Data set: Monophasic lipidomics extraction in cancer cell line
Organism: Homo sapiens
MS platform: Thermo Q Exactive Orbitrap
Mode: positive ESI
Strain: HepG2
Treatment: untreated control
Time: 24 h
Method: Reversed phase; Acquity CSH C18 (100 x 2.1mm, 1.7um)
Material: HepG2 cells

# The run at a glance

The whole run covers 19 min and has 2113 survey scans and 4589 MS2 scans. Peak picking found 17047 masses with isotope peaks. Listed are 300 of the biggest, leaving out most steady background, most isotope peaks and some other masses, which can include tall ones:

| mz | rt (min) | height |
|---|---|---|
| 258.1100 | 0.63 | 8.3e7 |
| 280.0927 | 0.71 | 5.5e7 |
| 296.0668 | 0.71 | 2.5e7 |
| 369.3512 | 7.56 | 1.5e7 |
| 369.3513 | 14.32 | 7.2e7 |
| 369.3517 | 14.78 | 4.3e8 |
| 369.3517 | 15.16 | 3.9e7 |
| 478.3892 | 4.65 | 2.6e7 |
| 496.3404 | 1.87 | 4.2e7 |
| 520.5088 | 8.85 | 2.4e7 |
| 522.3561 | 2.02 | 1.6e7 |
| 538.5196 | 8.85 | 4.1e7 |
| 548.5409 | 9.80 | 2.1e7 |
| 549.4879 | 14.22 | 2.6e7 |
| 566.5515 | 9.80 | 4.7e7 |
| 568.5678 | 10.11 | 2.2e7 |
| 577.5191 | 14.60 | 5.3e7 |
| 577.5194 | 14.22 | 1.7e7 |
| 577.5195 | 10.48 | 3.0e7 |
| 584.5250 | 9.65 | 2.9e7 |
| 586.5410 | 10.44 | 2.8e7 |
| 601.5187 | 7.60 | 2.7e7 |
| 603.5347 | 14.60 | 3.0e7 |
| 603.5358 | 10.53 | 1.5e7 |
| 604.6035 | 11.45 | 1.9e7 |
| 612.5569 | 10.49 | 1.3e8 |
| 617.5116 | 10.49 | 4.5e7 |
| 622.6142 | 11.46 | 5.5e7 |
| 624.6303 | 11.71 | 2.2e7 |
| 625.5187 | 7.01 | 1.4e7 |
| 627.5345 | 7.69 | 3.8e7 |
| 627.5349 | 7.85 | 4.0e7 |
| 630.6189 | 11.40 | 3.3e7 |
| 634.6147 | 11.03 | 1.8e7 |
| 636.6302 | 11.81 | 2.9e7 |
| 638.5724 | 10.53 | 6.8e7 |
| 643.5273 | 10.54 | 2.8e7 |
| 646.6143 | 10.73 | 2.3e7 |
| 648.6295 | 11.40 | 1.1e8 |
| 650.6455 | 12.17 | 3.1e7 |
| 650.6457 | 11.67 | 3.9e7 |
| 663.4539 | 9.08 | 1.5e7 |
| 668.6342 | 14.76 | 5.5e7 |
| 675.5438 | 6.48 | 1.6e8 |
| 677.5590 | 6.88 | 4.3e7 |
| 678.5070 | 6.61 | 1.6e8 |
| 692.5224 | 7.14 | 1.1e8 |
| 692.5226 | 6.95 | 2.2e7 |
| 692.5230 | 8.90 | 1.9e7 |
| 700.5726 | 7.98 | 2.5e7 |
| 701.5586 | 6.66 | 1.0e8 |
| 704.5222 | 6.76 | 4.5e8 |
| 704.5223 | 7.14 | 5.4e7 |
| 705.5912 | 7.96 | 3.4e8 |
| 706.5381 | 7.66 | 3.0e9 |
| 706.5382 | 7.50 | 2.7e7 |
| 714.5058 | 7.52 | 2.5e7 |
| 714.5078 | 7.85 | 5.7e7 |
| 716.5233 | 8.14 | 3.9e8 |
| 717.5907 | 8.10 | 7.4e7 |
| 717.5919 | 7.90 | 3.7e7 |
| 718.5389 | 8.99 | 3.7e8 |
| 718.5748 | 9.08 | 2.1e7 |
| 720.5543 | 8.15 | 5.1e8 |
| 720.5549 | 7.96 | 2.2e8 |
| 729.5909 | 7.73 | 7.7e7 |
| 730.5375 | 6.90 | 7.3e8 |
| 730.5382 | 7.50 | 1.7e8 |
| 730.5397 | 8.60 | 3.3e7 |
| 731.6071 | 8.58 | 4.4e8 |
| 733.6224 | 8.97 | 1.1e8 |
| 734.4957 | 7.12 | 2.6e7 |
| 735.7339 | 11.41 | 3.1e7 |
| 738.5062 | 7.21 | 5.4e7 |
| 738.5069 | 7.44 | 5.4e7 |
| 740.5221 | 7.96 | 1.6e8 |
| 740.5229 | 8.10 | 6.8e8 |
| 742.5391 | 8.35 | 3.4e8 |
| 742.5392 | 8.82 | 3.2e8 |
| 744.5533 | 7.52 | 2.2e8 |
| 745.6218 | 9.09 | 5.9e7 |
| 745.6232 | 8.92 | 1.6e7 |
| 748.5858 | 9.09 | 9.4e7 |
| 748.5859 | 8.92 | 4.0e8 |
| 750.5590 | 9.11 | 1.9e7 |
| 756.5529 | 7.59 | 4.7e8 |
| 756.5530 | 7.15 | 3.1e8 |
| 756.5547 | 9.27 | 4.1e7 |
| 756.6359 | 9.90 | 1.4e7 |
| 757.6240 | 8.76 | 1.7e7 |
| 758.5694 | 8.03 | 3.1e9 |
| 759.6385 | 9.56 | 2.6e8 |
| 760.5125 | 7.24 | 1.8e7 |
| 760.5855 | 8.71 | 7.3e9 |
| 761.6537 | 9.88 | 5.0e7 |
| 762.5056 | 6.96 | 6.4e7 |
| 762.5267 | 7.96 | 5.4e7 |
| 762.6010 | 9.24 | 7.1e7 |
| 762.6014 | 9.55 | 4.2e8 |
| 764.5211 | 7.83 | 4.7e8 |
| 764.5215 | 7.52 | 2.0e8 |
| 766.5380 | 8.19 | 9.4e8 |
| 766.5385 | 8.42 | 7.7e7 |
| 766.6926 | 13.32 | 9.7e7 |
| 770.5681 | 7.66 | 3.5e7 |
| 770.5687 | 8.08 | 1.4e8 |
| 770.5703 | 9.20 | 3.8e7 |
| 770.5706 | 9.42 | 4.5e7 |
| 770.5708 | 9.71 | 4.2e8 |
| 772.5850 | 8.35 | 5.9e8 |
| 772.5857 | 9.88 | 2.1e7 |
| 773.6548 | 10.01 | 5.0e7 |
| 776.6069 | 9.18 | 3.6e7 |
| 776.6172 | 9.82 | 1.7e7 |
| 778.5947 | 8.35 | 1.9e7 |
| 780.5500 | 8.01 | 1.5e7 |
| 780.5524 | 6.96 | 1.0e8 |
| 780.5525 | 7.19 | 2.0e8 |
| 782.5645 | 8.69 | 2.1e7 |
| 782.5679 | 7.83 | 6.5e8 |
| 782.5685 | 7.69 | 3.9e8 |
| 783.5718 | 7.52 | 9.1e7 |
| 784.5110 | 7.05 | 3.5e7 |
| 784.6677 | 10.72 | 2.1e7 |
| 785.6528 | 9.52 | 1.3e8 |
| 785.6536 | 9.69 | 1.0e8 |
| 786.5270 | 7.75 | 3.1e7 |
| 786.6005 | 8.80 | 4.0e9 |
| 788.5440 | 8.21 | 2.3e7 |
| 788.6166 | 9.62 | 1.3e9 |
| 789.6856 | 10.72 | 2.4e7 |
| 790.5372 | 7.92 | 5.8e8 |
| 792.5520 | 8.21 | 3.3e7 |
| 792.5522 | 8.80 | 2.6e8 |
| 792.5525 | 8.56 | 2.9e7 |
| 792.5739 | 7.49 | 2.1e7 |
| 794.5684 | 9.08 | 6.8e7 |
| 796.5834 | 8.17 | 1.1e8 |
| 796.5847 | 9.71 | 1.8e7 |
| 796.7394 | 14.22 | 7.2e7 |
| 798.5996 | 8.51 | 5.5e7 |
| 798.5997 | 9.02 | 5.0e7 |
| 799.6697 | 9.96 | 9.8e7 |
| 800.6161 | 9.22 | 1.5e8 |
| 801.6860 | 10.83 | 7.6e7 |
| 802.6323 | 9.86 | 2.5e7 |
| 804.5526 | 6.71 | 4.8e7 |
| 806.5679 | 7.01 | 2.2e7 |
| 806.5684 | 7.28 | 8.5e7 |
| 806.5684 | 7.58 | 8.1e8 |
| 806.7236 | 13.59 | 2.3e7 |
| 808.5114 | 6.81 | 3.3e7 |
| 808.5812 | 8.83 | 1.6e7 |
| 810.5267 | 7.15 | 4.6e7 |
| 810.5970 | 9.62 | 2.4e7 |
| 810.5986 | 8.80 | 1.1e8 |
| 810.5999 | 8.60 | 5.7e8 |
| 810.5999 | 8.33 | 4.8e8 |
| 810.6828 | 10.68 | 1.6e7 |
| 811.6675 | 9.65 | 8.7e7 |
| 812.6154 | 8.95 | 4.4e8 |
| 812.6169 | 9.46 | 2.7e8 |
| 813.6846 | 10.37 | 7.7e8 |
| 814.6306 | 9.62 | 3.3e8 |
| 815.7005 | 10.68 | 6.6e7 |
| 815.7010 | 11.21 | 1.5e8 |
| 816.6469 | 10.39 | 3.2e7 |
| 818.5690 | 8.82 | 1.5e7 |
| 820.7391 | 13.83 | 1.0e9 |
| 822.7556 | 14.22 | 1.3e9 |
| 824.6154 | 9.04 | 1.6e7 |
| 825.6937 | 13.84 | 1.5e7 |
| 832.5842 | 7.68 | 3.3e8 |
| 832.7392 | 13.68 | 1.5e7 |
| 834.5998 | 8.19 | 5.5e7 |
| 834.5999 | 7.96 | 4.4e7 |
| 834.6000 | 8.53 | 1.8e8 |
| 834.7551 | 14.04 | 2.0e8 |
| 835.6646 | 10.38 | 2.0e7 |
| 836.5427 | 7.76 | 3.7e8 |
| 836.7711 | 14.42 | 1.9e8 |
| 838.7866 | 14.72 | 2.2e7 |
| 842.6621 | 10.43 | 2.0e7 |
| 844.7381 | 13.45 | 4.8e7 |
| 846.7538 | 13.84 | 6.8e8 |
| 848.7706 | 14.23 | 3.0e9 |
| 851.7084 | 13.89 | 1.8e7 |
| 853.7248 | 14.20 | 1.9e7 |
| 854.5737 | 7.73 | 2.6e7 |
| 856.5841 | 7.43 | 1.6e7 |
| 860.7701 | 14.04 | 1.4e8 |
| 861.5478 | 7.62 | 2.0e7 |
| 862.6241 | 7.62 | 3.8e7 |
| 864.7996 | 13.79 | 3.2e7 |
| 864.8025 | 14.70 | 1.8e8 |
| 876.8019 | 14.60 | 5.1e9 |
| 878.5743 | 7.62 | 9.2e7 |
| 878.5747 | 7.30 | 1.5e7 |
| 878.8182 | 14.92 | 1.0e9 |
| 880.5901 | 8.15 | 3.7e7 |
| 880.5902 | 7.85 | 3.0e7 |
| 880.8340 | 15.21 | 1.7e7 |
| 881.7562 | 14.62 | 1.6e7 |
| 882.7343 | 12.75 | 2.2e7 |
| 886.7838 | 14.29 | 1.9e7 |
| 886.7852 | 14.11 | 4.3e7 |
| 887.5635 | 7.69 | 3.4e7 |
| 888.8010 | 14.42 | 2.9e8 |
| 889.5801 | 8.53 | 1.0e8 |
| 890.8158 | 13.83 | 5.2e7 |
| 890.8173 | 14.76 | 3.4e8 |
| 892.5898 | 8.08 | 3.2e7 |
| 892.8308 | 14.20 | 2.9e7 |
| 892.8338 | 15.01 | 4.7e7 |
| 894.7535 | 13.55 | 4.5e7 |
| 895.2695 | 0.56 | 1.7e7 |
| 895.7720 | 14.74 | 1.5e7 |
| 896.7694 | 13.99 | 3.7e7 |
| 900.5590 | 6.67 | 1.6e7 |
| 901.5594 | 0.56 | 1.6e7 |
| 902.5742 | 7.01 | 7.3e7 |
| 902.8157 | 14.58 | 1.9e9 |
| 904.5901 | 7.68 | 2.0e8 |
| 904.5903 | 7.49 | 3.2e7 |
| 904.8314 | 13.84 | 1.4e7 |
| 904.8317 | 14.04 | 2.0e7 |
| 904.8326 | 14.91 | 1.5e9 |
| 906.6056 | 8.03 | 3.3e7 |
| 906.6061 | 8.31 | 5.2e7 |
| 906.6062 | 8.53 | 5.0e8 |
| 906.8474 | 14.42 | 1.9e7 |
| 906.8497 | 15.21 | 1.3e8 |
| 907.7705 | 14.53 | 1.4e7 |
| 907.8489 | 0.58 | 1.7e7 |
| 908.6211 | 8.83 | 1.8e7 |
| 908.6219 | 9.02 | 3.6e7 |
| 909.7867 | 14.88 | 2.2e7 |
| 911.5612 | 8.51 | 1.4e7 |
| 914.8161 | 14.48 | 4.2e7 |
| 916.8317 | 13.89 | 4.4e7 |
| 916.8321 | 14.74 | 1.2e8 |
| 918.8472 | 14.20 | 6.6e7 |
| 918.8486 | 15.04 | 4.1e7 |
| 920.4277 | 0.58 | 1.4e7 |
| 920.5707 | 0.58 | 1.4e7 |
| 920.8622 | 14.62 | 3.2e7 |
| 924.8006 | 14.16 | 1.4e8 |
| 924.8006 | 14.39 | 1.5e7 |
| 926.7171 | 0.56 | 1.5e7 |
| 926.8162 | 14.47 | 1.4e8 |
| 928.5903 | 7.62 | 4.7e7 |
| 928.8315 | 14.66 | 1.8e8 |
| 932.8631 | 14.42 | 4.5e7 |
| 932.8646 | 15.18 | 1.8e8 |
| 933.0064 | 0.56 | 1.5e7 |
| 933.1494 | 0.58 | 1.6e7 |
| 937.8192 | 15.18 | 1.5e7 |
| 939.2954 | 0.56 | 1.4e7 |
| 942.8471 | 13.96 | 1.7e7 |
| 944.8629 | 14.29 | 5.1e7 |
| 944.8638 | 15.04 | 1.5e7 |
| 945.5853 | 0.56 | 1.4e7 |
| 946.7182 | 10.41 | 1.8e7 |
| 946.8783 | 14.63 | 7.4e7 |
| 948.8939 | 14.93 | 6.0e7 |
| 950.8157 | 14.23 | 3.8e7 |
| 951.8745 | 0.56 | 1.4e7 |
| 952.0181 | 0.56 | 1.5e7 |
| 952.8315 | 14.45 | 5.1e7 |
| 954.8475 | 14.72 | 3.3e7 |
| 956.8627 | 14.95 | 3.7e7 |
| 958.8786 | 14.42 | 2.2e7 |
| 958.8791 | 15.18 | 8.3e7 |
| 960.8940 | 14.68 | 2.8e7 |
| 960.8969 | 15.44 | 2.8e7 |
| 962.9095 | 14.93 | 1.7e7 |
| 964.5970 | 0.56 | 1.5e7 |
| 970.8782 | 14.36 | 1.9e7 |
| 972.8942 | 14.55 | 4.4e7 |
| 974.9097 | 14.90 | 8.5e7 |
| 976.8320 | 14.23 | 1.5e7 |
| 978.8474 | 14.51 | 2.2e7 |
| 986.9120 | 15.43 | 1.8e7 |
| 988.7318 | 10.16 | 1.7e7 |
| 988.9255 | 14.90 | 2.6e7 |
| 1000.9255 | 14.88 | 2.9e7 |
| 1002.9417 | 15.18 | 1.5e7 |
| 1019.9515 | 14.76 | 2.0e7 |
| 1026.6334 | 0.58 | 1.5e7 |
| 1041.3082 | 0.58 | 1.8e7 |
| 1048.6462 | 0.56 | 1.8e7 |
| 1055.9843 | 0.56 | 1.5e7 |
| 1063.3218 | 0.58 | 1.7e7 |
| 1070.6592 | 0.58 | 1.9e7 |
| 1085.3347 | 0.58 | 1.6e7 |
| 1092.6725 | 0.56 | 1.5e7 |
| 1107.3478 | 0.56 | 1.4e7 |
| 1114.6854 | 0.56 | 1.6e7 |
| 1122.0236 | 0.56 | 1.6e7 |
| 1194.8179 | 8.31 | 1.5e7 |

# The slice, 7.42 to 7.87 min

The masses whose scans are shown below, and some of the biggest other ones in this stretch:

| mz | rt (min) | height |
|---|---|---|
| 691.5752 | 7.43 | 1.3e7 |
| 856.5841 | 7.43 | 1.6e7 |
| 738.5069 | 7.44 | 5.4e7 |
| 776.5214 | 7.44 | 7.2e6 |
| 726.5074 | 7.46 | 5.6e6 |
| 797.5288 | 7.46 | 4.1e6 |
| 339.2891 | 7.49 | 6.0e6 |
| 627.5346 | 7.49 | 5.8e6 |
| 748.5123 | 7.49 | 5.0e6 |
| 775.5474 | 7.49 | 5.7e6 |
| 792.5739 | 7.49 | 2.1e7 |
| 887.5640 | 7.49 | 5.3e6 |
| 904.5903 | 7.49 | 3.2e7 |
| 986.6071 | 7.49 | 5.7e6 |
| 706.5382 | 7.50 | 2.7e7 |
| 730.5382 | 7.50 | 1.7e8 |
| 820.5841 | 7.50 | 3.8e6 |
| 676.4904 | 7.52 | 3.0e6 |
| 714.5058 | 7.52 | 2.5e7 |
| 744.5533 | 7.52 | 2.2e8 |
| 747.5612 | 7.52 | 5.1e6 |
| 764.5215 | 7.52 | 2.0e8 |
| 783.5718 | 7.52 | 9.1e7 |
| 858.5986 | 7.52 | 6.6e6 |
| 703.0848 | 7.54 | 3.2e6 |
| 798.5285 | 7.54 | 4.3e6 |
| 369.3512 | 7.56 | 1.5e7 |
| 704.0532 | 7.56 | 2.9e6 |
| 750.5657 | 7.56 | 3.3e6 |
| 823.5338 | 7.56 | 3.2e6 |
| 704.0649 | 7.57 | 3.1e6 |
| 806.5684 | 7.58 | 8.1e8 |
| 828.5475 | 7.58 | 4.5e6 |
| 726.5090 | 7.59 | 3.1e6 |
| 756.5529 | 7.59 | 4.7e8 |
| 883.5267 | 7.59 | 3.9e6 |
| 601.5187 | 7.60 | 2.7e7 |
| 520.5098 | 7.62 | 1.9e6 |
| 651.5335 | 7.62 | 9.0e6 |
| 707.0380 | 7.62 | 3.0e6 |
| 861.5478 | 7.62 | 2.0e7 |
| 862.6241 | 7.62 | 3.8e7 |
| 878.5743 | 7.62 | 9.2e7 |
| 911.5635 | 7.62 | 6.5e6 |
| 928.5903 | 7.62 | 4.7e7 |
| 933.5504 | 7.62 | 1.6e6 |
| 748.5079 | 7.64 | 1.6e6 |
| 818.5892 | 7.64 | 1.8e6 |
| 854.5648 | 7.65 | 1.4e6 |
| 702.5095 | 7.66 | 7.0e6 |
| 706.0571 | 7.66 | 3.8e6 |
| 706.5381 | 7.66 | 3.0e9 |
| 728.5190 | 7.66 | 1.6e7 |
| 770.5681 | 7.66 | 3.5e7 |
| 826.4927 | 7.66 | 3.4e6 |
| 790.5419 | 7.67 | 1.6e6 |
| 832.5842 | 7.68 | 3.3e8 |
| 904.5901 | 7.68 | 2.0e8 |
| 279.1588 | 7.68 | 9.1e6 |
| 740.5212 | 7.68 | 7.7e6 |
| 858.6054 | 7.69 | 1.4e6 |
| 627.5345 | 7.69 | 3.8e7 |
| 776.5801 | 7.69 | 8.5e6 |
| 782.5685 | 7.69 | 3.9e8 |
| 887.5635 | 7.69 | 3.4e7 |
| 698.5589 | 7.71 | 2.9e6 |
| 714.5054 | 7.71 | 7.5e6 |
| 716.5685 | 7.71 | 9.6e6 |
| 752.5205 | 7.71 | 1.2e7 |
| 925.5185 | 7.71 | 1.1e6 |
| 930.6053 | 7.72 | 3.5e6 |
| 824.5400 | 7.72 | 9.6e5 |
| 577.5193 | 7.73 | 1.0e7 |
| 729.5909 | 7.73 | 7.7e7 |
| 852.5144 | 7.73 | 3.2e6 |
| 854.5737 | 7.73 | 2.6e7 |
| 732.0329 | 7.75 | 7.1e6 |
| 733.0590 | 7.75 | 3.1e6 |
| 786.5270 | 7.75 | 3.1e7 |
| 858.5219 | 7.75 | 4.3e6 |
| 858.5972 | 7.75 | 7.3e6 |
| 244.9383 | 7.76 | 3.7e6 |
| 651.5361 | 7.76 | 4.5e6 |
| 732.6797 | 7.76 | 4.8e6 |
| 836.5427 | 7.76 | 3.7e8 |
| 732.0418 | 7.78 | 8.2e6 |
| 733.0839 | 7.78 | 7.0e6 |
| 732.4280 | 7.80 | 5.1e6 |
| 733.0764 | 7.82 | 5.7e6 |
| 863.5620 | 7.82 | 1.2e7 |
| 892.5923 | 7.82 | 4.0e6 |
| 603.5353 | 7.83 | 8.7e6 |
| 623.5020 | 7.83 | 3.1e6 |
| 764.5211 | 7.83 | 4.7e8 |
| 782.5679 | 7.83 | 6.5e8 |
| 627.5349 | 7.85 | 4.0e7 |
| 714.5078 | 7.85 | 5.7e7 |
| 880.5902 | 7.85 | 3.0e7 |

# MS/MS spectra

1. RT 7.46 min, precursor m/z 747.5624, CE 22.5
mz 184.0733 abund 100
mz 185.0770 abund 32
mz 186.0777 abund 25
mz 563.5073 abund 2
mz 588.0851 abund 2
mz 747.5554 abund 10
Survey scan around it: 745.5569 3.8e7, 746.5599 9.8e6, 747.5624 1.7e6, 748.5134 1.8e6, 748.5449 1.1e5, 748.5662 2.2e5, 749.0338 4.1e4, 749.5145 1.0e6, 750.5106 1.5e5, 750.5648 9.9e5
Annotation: Best ion formula, uncertain: C40H80N2O8P+. Another ion of the same compound would help confirm this. (p = 0.89).
Peak formulas, by exact mass: m/z 184.0733 C5H15NO4P+

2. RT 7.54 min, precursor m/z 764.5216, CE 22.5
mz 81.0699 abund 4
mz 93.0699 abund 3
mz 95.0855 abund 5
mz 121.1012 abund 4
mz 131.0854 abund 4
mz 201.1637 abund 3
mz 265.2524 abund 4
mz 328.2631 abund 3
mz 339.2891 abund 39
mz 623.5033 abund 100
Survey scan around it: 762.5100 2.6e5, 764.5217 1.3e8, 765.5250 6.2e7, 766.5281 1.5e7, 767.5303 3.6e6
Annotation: Lipid: PE 38:6 (C43H74NO8P, [M+H]+). Sum composition; the individual chains are not resolved.
Peak formulas, by exact mass: m/z 81.0699 C6H9+ | m/z 95.0855 C7H11+ | m/z 339.2891 C21H39O3+ | m/z 623.5033 C41H67O4+

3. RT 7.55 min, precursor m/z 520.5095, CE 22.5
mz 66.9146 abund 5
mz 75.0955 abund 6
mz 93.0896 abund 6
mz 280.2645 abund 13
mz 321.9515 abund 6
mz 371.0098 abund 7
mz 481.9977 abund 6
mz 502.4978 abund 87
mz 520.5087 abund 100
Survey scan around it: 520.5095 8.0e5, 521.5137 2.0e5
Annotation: Best ion formula, uncertain: C34H66NO2+. (p = 0.72).
Peak formulas, by exact mass: m/z 280.2645 C18H34NO+ | m/z 502.4978 C34H64NO+ loss of H2O | m/z 520.5087 precursor

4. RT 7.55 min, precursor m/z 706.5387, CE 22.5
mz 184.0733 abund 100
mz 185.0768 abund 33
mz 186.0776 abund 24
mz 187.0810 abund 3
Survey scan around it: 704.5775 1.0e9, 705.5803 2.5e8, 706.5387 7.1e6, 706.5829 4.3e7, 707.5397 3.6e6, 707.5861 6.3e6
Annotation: Lipid PC 30:0 (C38H76NO8P, [M+H]+); chains and positions are not fixed. (p = 0.97).
Peak formulas, by exact mass: m/z 184.0733 C5H15NO4P+

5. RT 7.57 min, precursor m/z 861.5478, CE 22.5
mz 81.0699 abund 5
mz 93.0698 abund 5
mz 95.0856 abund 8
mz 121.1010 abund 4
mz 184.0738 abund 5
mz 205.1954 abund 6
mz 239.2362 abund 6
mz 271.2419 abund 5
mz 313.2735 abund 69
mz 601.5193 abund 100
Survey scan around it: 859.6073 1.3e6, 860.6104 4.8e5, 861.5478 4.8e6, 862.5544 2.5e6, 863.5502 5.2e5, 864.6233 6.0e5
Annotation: Likely formula C45H81O13P ([M+H]+, ion C45H82O13P+). (p = 0.98). Likely class: Glycerophospholipids.
Peak formulas, by exact mass: m/z 81.0699 C6H9+ | m/z 93.0698 C7H9+ | m/z 95.0856 C7H11+ | m/z 121.1010 C9H13+ | m/z 205.1954 C15H25+ | m/z 239.2362 C16H31O+ | m/z 271.2419 C20H31+ | m/z 313.2735 C19H37O3+ | m/z 601.5193 C39H69O4+

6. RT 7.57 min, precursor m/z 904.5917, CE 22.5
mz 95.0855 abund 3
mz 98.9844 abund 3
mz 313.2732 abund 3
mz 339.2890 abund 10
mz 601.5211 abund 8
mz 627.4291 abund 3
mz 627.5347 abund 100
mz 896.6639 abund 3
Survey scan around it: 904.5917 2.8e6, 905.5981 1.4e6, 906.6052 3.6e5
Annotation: Fragments are those of a phosphatidylinositol. Mass fits PI 38:4, C47H83O13P, as [M+NH4]+.
Peak formulas, by exact mass: m/z 339.2890 C21H39O3+ | m/z 601.5211 C39H69O4+ | m/z 627.5347 C41H71O4+

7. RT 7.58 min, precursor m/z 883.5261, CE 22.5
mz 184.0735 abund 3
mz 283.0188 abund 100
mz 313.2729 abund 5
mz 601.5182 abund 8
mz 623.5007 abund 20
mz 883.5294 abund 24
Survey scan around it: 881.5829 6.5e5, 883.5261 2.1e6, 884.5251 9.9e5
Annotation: Likely formula C45H81O13P ([M+Na]+, ion C45H81NaO13P+). (p = 0.97). Likely class: Glycerophospholipids.
Peak formulas, by exact mass: m/z 283.0188 C6H13NaO9P+ | m/z 313.2729 C19H37O3+ | m/z 883.5294 precursor

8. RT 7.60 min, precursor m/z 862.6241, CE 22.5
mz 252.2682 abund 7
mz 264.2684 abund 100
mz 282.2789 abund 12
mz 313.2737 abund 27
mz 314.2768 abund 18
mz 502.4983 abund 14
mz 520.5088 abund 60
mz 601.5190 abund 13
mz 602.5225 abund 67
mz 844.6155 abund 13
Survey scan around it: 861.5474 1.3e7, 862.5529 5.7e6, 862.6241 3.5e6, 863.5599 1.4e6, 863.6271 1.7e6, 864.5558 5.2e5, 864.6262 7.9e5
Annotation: Likely formula C46H87NO13 ([M+H]+, ion C46H88NO13+). (p = 0.92). Likely class: Sphingolipids.
Peak formulas, by exact mass: m/z 252.2682 C17H34N+ | m/z 264.2684 C18H34N+ | m/z 282.2789 C18H36NO+ | m/z 313.2737 C19H37O3+ | m/z 502.4983 C34H64NO+ | m/z 520.5088 C34H66NO2+ | m/z 844.6155 C46H86NO12+ loss of H2O

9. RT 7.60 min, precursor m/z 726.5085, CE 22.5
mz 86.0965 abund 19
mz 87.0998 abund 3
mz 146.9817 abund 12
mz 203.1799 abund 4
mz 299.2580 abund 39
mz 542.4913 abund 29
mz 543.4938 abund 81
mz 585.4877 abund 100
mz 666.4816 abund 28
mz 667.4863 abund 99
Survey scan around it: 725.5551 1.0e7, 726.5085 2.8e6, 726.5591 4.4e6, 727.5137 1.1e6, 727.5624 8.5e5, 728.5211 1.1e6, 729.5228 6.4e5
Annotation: Likely formula C40H72NO8P ([M+H]+, ion C40H73NO8P+). (p = 0.97). Likely class: Glycerophospholipids.
Peak formulas, by exact mass: m/z 86.0965 C5H12N+ | m/z 299.2580 C18H35O3+ | m/z 542.4913 C36H64NO2+ | m/z 585.4877 C38H65O4+ | m/z 666.4816 C38H69NO6P+ loss of C2H4O2

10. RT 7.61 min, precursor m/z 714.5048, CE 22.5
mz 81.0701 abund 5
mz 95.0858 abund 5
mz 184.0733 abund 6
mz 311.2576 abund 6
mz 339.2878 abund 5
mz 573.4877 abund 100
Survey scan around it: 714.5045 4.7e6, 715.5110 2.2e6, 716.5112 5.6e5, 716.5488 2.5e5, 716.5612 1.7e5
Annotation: Composition C39H73NO8P+; not identified further. (p = 1.00). Likely class: Glycerophospholipids.
Peak formulas, by exact mass: m/z 81.0701 C6H9+ | m/z 95.0858 C7H11+ | m/z 184.0733 C5H15NO4P+ | m/z 311.2576 C19H35O3+ | m/z 339.2878 C21H39O3+ | m/z 573.4877 C37H65O4+

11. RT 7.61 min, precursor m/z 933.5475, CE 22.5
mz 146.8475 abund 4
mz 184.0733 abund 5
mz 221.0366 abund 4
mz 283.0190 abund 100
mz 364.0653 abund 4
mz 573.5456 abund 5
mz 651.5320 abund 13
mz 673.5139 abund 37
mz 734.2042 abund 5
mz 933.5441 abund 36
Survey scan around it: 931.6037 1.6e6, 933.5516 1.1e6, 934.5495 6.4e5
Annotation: Lipid PI 40:6 (C49H83O13P, [M+Na]+); chains and positions are not fixed. (p = 0.95).
Peak formulas, by exact mass: m/z 283.0190 C6H13NaO9P+ | m/z 573.5456 C35H73O5+ | m/z 933.5441 precursor

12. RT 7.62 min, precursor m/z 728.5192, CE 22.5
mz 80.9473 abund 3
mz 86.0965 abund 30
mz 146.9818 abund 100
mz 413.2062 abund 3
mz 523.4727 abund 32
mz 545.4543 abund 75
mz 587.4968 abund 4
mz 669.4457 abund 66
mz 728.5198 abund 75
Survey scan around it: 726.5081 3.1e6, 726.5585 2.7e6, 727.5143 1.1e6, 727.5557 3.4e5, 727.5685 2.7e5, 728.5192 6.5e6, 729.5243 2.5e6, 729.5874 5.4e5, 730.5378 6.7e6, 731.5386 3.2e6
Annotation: Composition C38H76NNaO8P+; not identified further. (p = 0.96). Likely class: Glycerophospholipids.
Peak formulas, by exact mass: m/z 86.0965 C5H12N+ | m/z 146.9818 C2H5NaO4P+ | m/z 669.4457 C35H67NaO8P+ loss of C3H9N | m/z 728.5198 precursor

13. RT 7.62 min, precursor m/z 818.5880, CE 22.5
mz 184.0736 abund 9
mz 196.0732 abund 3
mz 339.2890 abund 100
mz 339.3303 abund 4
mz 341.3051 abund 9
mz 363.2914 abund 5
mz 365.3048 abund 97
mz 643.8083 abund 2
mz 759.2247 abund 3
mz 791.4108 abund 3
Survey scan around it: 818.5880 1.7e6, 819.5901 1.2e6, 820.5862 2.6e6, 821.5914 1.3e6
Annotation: Best ion formula, uncertain: C44H85NO10P+.
Peak formulas, by exact mass: m/z 184.0736 C5H15NO4P+ | m/z 339.2890 C21H39O3+ | m/z 341.3051 C21H41O3+ | m/z 365.3048 C23H41O3+

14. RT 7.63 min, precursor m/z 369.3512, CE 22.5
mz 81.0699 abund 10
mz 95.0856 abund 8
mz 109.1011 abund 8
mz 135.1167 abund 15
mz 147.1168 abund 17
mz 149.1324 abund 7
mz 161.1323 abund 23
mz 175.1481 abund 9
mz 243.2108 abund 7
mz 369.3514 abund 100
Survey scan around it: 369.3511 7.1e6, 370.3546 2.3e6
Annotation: Composition C27H45+; not identified further. (p = 1.00).
Peak formulas, by exact mass: m/z 81.0699 C6H9+ | m/z 95.0856 C7H11+ | m/z 109.1011 C8H13+ | m/z 135.1167 C10H15+ | m/z 147.1168 C11H15+ | m/z 149.1324 C11H17+ | m/z 161.1323 C12H17+ | m/z 175.1481 C13H19+ | m/z 243.2108 C18H27+ | m/z 369.3514 precursor

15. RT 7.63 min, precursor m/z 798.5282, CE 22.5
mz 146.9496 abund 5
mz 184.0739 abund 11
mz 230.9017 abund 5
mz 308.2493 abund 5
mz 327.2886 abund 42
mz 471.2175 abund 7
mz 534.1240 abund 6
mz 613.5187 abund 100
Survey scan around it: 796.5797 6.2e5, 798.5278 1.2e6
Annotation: phosphatidylserine; PS 37:4; C43H76NO10P; [M+H]+. Only the total of carbons and double bonds is known.
Peak formulas, by exact mass: m/z 327.2886 C20H39O3+ | m/z 613.5187 C40H69O4+

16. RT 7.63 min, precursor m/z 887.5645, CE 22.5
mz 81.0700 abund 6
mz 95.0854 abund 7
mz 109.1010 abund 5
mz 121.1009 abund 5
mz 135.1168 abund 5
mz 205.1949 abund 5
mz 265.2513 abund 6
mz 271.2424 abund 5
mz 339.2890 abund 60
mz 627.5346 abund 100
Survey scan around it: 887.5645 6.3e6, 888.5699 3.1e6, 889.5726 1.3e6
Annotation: Comes out with scan 6, and together they fit one molecule, C47H83O13P, as [M+NH4]+ there and [M+H]+ here. The ion is then C47H84O13P+.
Peak formulas, by exact mass: m/z 81.0700 C6H9+ | m/z 95.0854 C7H11+ | m/z 109.1010 C8H13+ | m/z 121.1009 C9H13+ | m/z 135.1168 C10H15+ | m/z 205.1949 C15H25+ | m/z 265.2513 C18H33O+ | m/z 271.2424 C20H31+ | m/z 339.2890 C21H39O3+ | m/z 627.5346 C41H71O4+

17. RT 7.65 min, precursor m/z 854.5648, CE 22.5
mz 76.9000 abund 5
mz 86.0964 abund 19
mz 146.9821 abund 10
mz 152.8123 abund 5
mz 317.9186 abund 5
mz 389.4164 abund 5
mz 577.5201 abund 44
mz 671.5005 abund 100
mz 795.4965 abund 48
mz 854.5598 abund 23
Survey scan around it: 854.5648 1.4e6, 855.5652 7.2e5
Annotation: Lipid PC 40:7 (C48H82NO8P, [M+Na]+); chains and positions are not fixed. Another ion of the same compound would help confirm this. (p = 0.91).
Peak formulas, by exact mass: m/z 86.0964 C5H12N+ | m/z 146.9821 C2H5NaO4P+ | m/z 389.4164 C28H53+ | m/z 577.5201 C37H69O4+ | m/z 795.4965 C45H73NaO8P+ loss of C3H9N | m/z 854.5598 precursor

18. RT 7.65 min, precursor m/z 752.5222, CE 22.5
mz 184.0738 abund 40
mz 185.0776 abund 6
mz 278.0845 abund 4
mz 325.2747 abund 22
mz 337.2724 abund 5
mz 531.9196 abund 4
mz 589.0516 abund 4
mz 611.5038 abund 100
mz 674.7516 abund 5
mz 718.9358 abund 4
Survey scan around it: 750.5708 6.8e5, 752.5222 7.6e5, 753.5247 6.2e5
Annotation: Composition C42H75NO8P+; not identified further. (p = 1.00). Likely class: Glycerophospholipids.
Peak formulas, by exact mass: m/z 184.0738 C5H15NO4P+ | m/z 325.2747 C20H37O3+ | m/z 337.2724 C21H37O3+ | m/z 611.5038 C40H67O4+

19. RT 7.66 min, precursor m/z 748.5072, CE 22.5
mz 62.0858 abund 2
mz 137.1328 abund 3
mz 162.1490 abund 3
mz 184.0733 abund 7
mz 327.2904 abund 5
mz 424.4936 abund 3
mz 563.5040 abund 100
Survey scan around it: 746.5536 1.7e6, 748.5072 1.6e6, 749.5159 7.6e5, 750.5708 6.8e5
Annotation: Composition C39H75NO10P+; not identified further. (p = 1.00). Likely class: Glycerophospholipids.
Peak formulas, by exact mass: m/z 184.0733 C5H15NO4P+ | m/z 327.2904 C20H39O3+ | m/z 563.5040 C36H67O4+

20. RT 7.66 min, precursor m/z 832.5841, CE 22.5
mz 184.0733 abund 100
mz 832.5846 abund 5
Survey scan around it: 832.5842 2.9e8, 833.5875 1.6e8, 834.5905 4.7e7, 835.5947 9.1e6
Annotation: Likely formula C48H82NO8P ([M+H]+, ion C48H83NO8P+). (p = 1.00). Likely class: Glycerophospholipids.
Peak formulas, by exact mass: m/z 184.0733 C5H15NO4P+ | m/z 832.5846 precursor

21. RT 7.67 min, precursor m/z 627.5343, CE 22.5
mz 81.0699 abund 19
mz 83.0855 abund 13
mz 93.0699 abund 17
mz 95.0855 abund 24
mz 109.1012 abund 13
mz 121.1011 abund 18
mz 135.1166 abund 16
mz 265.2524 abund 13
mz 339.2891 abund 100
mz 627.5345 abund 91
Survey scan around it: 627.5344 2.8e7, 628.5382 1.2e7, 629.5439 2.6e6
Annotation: Appears at about the same time as scan 6, whose fragments include this mass, so it may be a piece broken off in the ion source. From this scan alone: Likely formula C41H72O5 ([M+H-H2O]+, ion C41H71O4+). (p = 0.98). Likely class: Glycerolipids.
Peak formulas, by exact mass: m/z 81.0699 C6H9+ | m/z 83.0855 C6H11+ | m/z 93.0699 C7H9+ | m/z 95.0855 C7H11+ | m/z 109.1012 C8H13+ | m/z 121.1011 C9H13+ | m/z 135.1166 C10H15+ | m/z 265.2524 C18H33O+ | m/z 339.2891 C21H39O3+ | m/z 627.5345 precursor

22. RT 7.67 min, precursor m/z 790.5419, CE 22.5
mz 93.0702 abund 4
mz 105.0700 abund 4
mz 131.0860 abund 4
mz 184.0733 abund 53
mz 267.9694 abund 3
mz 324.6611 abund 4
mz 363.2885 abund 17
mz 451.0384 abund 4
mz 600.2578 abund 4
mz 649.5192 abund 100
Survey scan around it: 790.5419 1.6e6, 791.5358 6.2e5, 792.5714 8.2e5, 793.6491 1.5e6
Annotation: Composition C45H77NO8P+; not identified further. (p = 0.99). Likely class: Glycerophospholipids.
Peak formulas, by exact mass: m/z 131.0860 C10H11+ | m/z 184.0733 C5H15NO4P+ | m/z 363.2885 C23H39O3+ | m/z 649.5192 C43H69O4+

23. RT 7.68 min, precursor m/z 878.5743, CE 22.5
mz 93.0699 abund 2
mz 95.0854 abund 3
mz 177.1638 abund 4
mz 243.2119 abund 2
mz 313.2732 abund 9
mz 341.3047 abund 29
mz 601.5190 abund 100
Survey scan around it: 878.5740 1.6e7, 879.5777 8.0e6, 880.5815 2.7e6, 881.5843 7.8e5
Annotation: Appears at about the same time as scan 5, and the two masses fit one molecule, C45H81O13P, as [M+H]+ there and [M+NH4]+ here. Level 3: PI 36:3 | C45H81O13P | [M+NH4]+.
Peak formulas, by exact mass: m/z 177.1638 C13H21+ | m/z 313.2732 C19H37O3+ | m/z 341.3047 C21H41O3+ | m/z 601.5190 C39H69O4+

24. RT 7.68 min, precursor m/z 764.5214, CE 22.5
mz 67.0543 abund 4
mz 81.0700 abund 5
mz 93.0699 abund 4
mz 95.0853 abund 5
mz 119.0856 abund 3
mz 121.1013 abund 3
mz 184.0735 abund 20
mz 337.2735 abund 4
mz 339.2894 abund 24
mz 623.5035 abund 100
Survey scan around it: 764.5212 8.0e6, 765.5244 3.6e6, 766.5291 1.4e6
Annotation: Composition C43H75NO8P+; not identified further. (p = 1.00).
Peak formulas, by exact mass: m/z 81.0700 C6H9+ | m/z 93.0699 C7H9+ | m/z 95.0853 C7H11+ | m/z 184.0735 C5H15NO4P+ | m/z 337.2735 C21H37O3+ | m/z 339.2894 C21H39O3+ | m/z 623.5035 C41H67O4+

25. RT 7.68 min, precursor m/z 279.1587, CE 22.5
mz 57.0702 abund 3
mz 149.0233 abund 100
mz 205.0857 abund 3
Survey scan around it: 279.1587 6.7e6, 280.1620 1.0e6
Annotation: Composition C16H23O4+; not identified further. (p = 1.00). Likely class: Benzene and substituted derivatives.
Peak formulas, by exact mass: m/z 149.0233 C8H5O3+
Ranked candidates for C16H22O4 [M+H]+: 0.44 Dibutyl phthalate, CCCCOC(=O)c1ccccc1C(=O)OCCCC | 0.07 Diisobutyl phthalate, CC(C)COC(=O)c1ccccc1C(=O)OCC(C)C | 0.05 Butyl isobutyl phthalate, CCCCOC(=O)c1ccccc1C(=O)OCC(C)C | 0.04 Octyl hydrogen phthalate, CCCCCCCCOC(=O)c1ccccc1C(=O)O | 0.40 other

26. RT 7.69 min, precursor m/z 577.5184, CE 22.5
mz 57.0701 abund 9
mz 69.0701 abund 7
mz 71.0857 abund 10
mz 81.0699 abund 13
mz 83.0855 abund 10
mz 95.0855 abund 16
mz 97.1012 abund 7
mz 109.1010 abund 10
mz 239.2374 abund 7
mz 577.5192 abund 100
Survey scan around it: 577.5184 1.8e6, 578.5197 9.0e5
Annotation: Composition C37H69O4+; not identified further. (p = 1.00). Likely class: Glycerolipids.
Peak formulas, by exact mass: m/z 57.0701 C4H9+ | m/z 69.0701 C5H9+ | m/z 71.0857 C5H11+ | m/z 81.0699 C6H9+ | m/z 83.0855 C6H11+ | m/z 95.0855 C7H11+ | m/z 97.1012 C7H13+ | m/z 109.1010 C8H13+ | m/z 239.2374 C16H31O+ | m/z 577.5192 precursor

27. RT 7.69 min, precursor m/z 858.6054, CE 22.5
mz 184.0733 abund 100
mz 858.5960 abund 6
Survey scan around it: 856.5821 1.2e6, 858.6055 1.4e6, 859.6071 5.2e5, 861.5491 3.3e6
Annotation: phosphatidylcholine; PC 42:8; C50H84NO8P; [M+H]+. Sum composition; the individual chains are not resolved.
Peak formulas, by exact mass: m/z 184.0733 C5H15NO4P+ | m/z 858.5960 precursor

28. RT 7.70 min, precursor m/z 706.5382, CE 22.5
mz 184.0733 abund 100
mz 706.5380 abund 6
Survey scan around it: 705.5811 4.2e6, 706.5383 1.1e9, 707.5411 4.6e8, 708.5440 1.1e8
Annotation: Lipid PC 30:0 (C38H76NO8P, [M+H]+); chains and positions are not fixed. (p = 0.93).
Peak formulas, by exact mass: m/z 184.0733 C5H15NO4P+ | m/z 706.5380 precursor

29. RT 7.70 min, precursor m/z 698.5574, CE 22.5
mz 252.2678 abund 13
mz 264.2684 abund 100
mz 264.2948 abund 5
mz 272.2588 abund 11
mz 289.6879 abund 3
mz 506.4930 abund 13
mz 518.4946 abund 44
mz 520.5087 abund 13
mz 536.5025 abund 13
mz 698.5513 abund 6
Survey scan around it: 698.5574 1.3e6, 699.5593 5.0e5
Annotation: Level 3: HexCer 18:1;O2/16:1 | C40H75NO8 | [M+H]+.
Peak formulas, by exact mass: m/z 252.2678 C17H34N+ | m/z 264.2684 C18H34N+ | m/z 272.2588 C16H34NO2+ | m/z 506.4930 C33H64NO2+ | m/z 518.4946 C34H64NO2+ | m/z 520.5087 C34H66NO2+ | m/z 536.5025 C34H66NO3+ | m/z 698.5513 precursor

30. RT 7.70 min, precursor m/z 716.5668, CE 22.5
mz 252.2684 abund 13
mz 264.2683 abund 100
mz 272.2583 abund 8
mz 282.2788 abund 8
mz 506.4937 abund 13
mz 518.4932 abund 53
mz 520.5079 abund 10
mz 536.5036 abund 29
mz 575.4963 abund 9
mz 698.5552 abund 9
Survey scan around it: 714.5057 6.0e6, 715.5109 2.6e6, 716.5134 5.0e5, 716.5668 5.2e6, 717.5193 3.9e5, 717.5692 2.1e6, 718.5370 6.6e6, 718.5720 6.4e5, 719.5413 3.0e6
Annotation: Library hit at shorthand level: HexCer 34:1;O3 | C40H77NO9 | [M+H]+. Sum composition; the individual chains are not resolved.
Peak formulas, by exact mass: m/z 252.2684 C17H34N+ | m/z 264.2683 C18H34N+ | m/z 272.2583 C16H34NO2+ | m/z 282.2788 C18H36NO+ | m/z 506.4937 C33H64NO2+ | m/z 520.5079 C34H66NO2+ | m/z 536.5036 C34H66NO3+

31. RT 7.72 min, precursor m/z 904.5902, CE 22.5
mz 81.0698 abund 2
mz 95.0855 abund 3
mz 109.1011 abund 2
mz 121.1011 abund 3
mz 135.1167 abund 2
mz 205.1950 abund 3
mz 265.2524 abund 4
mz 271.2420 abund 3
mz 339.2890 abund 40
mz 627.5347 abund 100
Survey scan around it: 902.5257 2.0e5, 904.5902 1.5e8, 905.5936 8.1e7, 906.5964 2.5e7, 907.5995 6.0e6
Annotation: PI 38:4, C47H83O13P, [M+NH4]+; phosphatidylinositol by its class-specific fragments. Sum composition; the individual chains are not resolved.
Peak formulas, by exact mass: m/z 339.2890 C21H39O3+ | m/z 627.5347 C41H71O4+

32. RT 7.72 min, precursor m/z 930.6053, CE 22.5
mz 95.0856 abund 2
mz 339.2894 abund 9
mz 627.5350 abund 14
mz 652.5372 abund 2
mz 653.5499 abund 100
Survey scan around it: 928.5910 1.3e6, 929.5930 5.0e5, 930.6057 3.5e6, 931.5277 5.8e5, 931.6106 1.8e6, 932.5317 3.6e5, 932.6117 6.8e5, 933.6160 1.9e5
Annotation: [M+NH4]+ of PI 40:5, C49H85O13P (rule-based lipid annotation). Sum composition; the individual chains are not resolved.
Peak formulas, by exact mass: m/z 339.2894 C21H39O3+ | m/z 627.5350 C41H71O4+

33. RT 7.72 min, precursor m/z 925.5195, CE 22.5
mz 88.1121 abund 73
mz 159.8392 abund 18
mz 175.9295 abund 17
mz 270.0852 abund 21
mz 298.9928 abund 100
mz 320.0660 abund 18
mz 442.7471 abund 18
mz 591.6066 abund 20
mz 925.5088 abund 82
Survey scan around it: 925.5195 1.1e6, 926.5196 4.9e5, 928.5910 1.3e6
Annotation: Lipid PI 38:4 (C47H83O13P, [M+K]+); chains and positions are not fixed. Another ion of the same compound would help confirm this. (p = 0.91).
Peak formulas, by exact mass: m/z 298.9928 C6H13KO9P+ | m/z 591.6066 C40H79O2+

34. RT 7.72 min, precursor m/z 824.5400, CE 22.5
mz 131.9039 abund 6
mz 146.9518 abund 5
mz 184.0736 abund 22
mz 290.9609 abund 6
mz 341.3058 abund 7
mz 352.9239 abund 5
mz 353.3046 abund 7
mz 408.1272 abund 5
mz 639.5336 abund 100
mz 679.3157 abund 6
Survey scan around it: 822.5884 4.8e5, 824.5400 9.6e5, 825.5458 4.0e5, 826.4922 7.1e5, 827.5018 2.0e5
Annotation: Best ion formula, uncertain: C43H80NNaO10P+. Another ion of the same compound would help confirm this. (p = 0.56).
Peak formulas, by exact mass: m/z 341.3058 C21H41O3+

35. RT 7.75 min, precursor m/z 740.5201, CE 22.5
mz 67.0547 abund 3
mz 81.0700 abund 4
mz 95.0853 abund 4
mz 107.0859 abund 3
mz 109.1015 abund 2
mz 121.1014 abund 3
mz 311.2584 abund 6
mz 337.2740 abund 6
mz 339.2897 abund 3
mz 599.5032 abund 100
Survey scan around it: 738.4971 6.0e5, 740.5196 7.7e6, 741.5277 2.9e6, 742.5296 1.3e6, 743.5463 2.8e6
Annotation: [M+H]+ of PE 36:4, C41H74NO8P (rule-based lipid annotation). Sum composition; the individual chains are not resolved.
Peak formulas, by exact mass: m/z 311.2584 C19H35O3+ | m/z 337.2740 C21H37O3+ | m/z 599.5032 C39H67O4+

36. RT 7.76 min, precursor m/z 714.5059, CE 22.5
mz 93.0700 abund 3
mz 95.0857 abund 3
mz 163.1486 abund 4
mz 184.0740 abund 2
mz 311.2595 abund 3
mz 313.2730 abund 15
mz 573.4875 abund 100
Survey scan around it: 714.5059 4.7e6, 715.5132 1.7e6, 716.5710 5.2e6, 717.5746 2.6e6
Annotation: phosphatidylethanolamine; PE 34:3; C39H72NO8P; [M+H]+. Sum composition; the individual chains are not resolved.
Peak formulas, by exact mass: m/z 163.1486 C12H19+ | m/z 313.2730 C19H37O3+ | m/z 573.4875 C37H65O4+

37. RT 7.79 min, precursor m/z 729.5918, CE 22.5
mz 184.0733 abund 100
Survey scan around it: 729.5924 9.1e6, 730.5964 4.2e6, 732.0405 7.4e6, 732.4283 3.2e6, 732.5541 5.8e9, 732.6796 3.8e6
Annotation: Lipid SM 36:2;O2 (C41H81N2O6P, [M+H]+); chains and positions are not fixed. (p = 1.00).
Peak formulas, by exact mass: m/z 184.0733 C5H15NO4P+

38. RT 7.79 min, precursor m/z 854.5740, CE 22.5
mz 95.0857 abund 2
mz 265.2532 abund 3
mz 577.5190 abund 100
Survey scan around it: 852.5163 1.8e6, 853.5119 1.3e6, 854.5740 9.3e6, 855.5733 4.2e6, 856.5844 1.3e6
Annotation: PI 34:1, C43H81O13P, [M+NH4]+; phosphatidylinositol by its class-specific fragments.
Peak formulas, by exact mass: m/z 577.5190 C37H69O4+

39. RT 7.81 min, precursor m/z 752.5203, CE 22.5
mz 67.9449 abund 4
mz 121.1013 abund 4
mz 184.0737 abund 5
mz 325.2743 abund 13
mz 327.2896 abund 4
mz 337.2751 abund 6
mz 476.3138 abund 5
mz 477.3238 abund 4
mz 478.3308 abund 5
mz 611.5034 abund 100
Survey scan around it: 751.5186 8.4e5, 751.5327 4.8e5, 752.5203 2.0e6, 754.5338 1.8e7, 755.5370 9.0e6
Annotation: Lipid: PE 37:5 (C42H74NO8P, [M+H]+). Only the total of carbons and double bonds is known.
Peak formulas, by exact mass: m/z 325.2743 C20H37O3+ | m/z 327.2896 C20H39O3+ | m/z 337.2751 C21H37O3+ | m/z 476.3138 C24H47NO6P+ | m/z 478.3308 C24H49NO6P+ | m/z 611.5034 C40H67O4+

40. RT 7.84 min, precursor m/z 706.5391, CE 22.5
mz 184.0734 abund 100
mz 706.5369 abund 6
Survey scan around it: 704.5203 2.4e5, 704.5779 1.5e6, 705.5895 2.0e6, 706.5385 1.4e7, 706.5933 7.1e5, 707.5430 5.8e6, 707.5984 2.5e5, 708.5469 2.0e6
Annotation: Lipid PC 30:0 (C38H76NO8P, [M+H]+); chains and positions are not fixed. (p = 0.93).
Peak formulas, by exact mass: m/z 184.0734 C5H15NO4P+ | m/z 706.5369 precursor

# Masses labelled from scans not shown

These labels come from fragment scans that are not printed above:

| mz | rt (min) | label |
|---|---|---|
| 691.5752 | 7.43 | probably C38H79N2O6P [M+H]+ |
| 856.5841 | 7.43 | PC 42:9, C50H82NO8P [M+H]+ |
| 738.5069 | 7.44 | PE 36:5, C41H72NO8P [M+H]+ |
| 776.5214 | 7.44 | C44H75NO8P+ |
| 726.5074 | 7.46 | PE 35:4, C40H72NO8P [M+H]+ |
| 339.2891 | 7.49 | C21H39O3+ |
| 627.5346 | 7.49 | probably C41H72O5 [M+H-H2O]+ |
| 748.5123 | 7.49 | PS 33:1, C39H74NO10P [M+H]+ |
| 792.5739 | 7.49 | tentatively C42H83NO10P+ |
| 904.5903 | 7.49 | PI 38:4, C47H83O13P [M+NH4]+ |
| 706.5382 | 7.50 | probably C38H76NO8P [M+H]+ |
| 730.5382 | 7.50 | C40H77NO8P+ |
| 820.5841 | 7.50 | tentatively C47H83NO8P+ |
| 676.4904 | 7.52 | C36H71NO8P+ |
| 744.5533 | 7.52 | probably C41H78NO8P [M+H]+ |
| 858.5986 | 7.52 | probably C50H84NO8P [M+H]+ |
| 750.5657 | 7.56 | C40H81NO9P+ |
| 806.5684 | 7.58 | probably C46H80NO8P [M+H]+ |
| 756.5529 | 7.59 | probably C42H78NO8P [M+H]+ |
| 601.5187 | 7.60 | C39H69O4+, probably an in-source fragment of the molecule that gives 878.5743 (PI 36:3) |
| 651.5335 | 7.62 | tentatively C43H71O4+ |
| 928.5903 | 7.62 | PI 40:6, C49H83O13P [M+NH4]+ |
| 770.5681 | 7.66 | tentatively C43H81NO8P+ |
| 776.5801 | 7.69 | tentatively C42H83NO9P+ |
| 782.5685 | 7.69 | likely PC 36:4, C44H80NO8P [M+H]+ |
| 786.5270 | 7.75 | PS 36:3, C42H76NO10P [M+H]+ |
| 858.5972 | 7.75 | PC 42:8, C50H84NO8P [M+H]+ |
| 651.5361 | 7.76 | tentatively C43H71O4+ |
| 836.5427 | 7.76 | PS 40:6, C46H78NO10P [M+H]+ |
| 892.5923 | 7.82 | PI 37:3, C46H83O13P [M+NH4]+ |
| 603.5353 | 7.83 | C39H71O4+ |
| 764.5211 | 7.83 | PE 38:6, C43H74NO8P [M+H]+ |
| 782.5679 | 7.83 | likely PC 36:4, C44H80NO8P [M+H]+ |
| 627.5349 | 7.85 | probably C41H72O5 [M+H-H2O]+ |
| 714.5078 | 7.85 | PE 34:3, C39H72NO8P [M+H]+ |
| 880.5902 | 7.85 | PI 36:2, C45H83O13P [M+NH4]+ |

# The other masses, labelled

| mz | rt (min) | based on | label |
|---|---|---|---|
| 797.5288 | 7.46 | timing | probably [M+Na]+ of the molecule that gives 792.5739 (tentatively C42H79O10P) |
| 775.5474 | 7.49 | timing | probably [M+H]+ of the molecule that gives 792.5739 (tentatively C42H79O10P) |
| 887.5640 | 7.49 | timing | probably [M+H]+ of the molecule that gives 904.5903 (PI 38:4) |
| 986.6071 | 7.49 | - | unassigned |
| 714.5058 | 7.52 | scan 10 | C39H73NO8P+ |
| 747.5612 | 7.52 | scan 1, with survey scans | probably an isotope peak of 744.5533, and not the ion that its scan alone suggests |
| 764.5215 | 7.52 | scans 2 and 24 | PE 38:6, C43H74NO8P [M+H]+ |
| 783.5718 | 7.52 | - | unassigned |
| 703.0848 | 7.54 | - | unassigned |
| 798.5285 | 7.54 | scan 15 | PS 37:4, C43H76NO10P [M+H]+ |
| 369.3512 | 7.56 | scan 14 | C27H45+ |
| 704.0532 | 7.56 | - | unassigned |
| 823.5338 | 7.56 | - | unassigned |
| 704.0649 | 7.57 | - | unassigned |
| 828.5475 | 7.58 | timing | probably [M+Na]+ of the molecule that gives 806.5684 (C46H80NO8P) |
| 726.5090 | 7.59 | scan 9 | probably C40H72NO8P [M+H]+ |
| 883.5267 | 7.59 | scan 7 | probably C45H81O13P [M+Na]+ |
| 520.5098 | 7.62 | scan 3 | tentatively C34H66NO2+ |
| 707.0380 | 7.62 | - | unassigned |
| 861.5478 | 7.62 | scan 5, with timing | probably [M+H]+ of the molecule that gives 878.5743 (PI 36:3) |
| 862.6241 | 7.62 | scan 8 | probably C46H87NO13 [M+H]+ |
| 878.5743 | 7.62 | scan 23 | PI 36:3, C45H81O13P [M+NH4]+ |
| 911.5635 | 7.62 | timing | probably [M+H]+ of the molecule that gives 928.5903 (PI 40:6) |
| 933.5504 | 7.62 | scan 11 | PI 40:6, C49H83O13P [M+Na]+ |
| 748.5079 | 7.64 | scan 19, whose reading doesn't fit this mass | unassigned |
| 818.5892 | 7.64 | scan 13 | tentatively C44H85NO10P+ |
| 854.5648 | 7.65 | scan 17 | likely PC 40:7, C48H82NO8P [M+Na]+ |
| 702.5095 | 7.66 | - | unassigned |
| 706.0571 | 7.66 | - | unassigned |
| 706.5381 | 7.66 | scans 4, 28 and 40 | PC 30:0, C38H76NO8P [M+H]+ |
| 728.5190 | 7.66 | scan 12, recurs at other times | C38H76NNaO8P+ (perhaps background, or a peak's tail) |
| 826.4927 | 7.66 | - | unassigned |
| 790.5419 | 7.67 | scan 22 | C45H77NO8P+ |
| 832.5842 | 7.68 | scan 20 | probably C48H82NO8P [M+H]+ |
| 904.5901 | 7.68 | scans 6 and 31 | PI 38:4, C47H83O13P [M+NH4]+ |
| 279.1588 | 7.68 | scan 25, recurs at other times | C16H23O4+ (perhaps background, or a peak's tail) |
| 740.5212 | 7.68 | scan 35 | PE 36:4, C41H74NO8P [M+H]+ |
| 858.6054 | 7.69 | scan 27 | PC 42:8, C50H84NO8P [M+H]+ |
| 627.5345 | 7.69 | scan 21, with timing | C41H71O4+, probably an in-source fragment of the molecule that gives 904.5901 (PI 38:4) |
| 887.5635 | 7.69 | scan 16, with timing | probably [M+H]+ of the molecule that gives 904.5901 (PI 38:4) |
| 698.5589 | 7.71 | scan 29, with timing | HexCer 18:1;O2/16:1, C40H75NO8 [M+H]+, though it may just be [M+H-H2O]+ of the molecule that gives 716.5685 (putatively HexCer 34:1;O3) |
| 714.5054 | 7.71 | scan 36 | PE 34:3, C39H72NO8P [M+H]+ |
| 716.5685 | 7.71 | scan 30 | putatively HexCer 34:1;O3, C40H77NO9 [M+H]+ |
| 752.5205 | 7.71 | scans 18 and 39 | PE 37:5, C42H74NO8P [M+H]+ |
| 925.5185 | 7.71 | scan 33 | likely PI 38:4, C47H83O13P [M+K]+ |
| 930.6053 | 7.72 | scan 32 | PI 40:5, C49H85O13P [M+NH4]+ |
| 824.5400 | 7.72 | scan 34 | tentatively C43H80NNaO10P+ |
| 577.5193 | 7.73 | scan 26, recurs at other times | C37H69O4+ (perhaps background, or a peak's tail) |
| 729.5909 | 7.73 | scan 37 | SM 36:2;O2, C41H81N2O6P [M+H]+ |
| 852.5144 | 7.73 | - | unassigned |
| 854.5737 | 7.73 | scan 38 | PI 34:1, C43H81O13P [M+NH4]+ |
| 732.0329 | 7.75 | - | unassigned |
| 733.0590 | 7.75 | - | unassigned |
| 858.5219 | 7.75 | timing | probably [M+Na]+ of the molecule that gives 836.5427 (PS 40:6) |
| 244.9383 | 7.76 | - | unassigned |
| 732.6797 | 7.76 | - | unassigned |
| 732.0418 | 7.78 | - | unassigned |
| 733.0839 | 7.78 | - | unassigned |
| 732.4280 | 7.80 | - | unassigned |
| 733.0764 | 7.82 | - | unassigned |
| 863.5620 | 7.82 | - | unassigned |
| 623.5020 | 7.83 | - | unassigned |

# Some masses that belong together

- At 7.49 min, 2 masses probably come from one molecule, PI 38:4 (C47H83O13P): 904.5903 [M+NH4]+ and 887.5640 [M+H]+.
- At 7.49 min, 3 masses probably come from one molecule, C42H79O10P: 792.5739 [M+NH4]+, 775.5474 [M+H]+ and 797.5288 [M+Na]+.
- At 7.58 min, 2 masses probably come from one molecule, C46H80NO8P: 806.5684 [M+H]+ and 828.5475 [M+Na]+.
- At 7.62 min, 3 masses probably come from one molecule, PI 36:3 (C45H81O13P): 878.5743 [M+NH4]+, 861.5478 [M+H]+ and 601.5187 fragment.
- At 7.62 min, 2 masses probably come from one molecule, PI 40:6 (C49H83O13P): 928.5903 [M+NH4]+ and 911.5635 [M+H]+.
- At 7.68 min, 3 masses probably come from one molecule, PI 38:4 (C47H83O13P): 904.5901 [M+NH4]+, 887.5635 [M+H]+ and 627.5345 fragment.
- At 7.76 min, 2 masses probably come from one molecule, PS 40:6 (C46H78NO10P): 836.5427 [M+H]+ and 858.5219 [M+Na]+.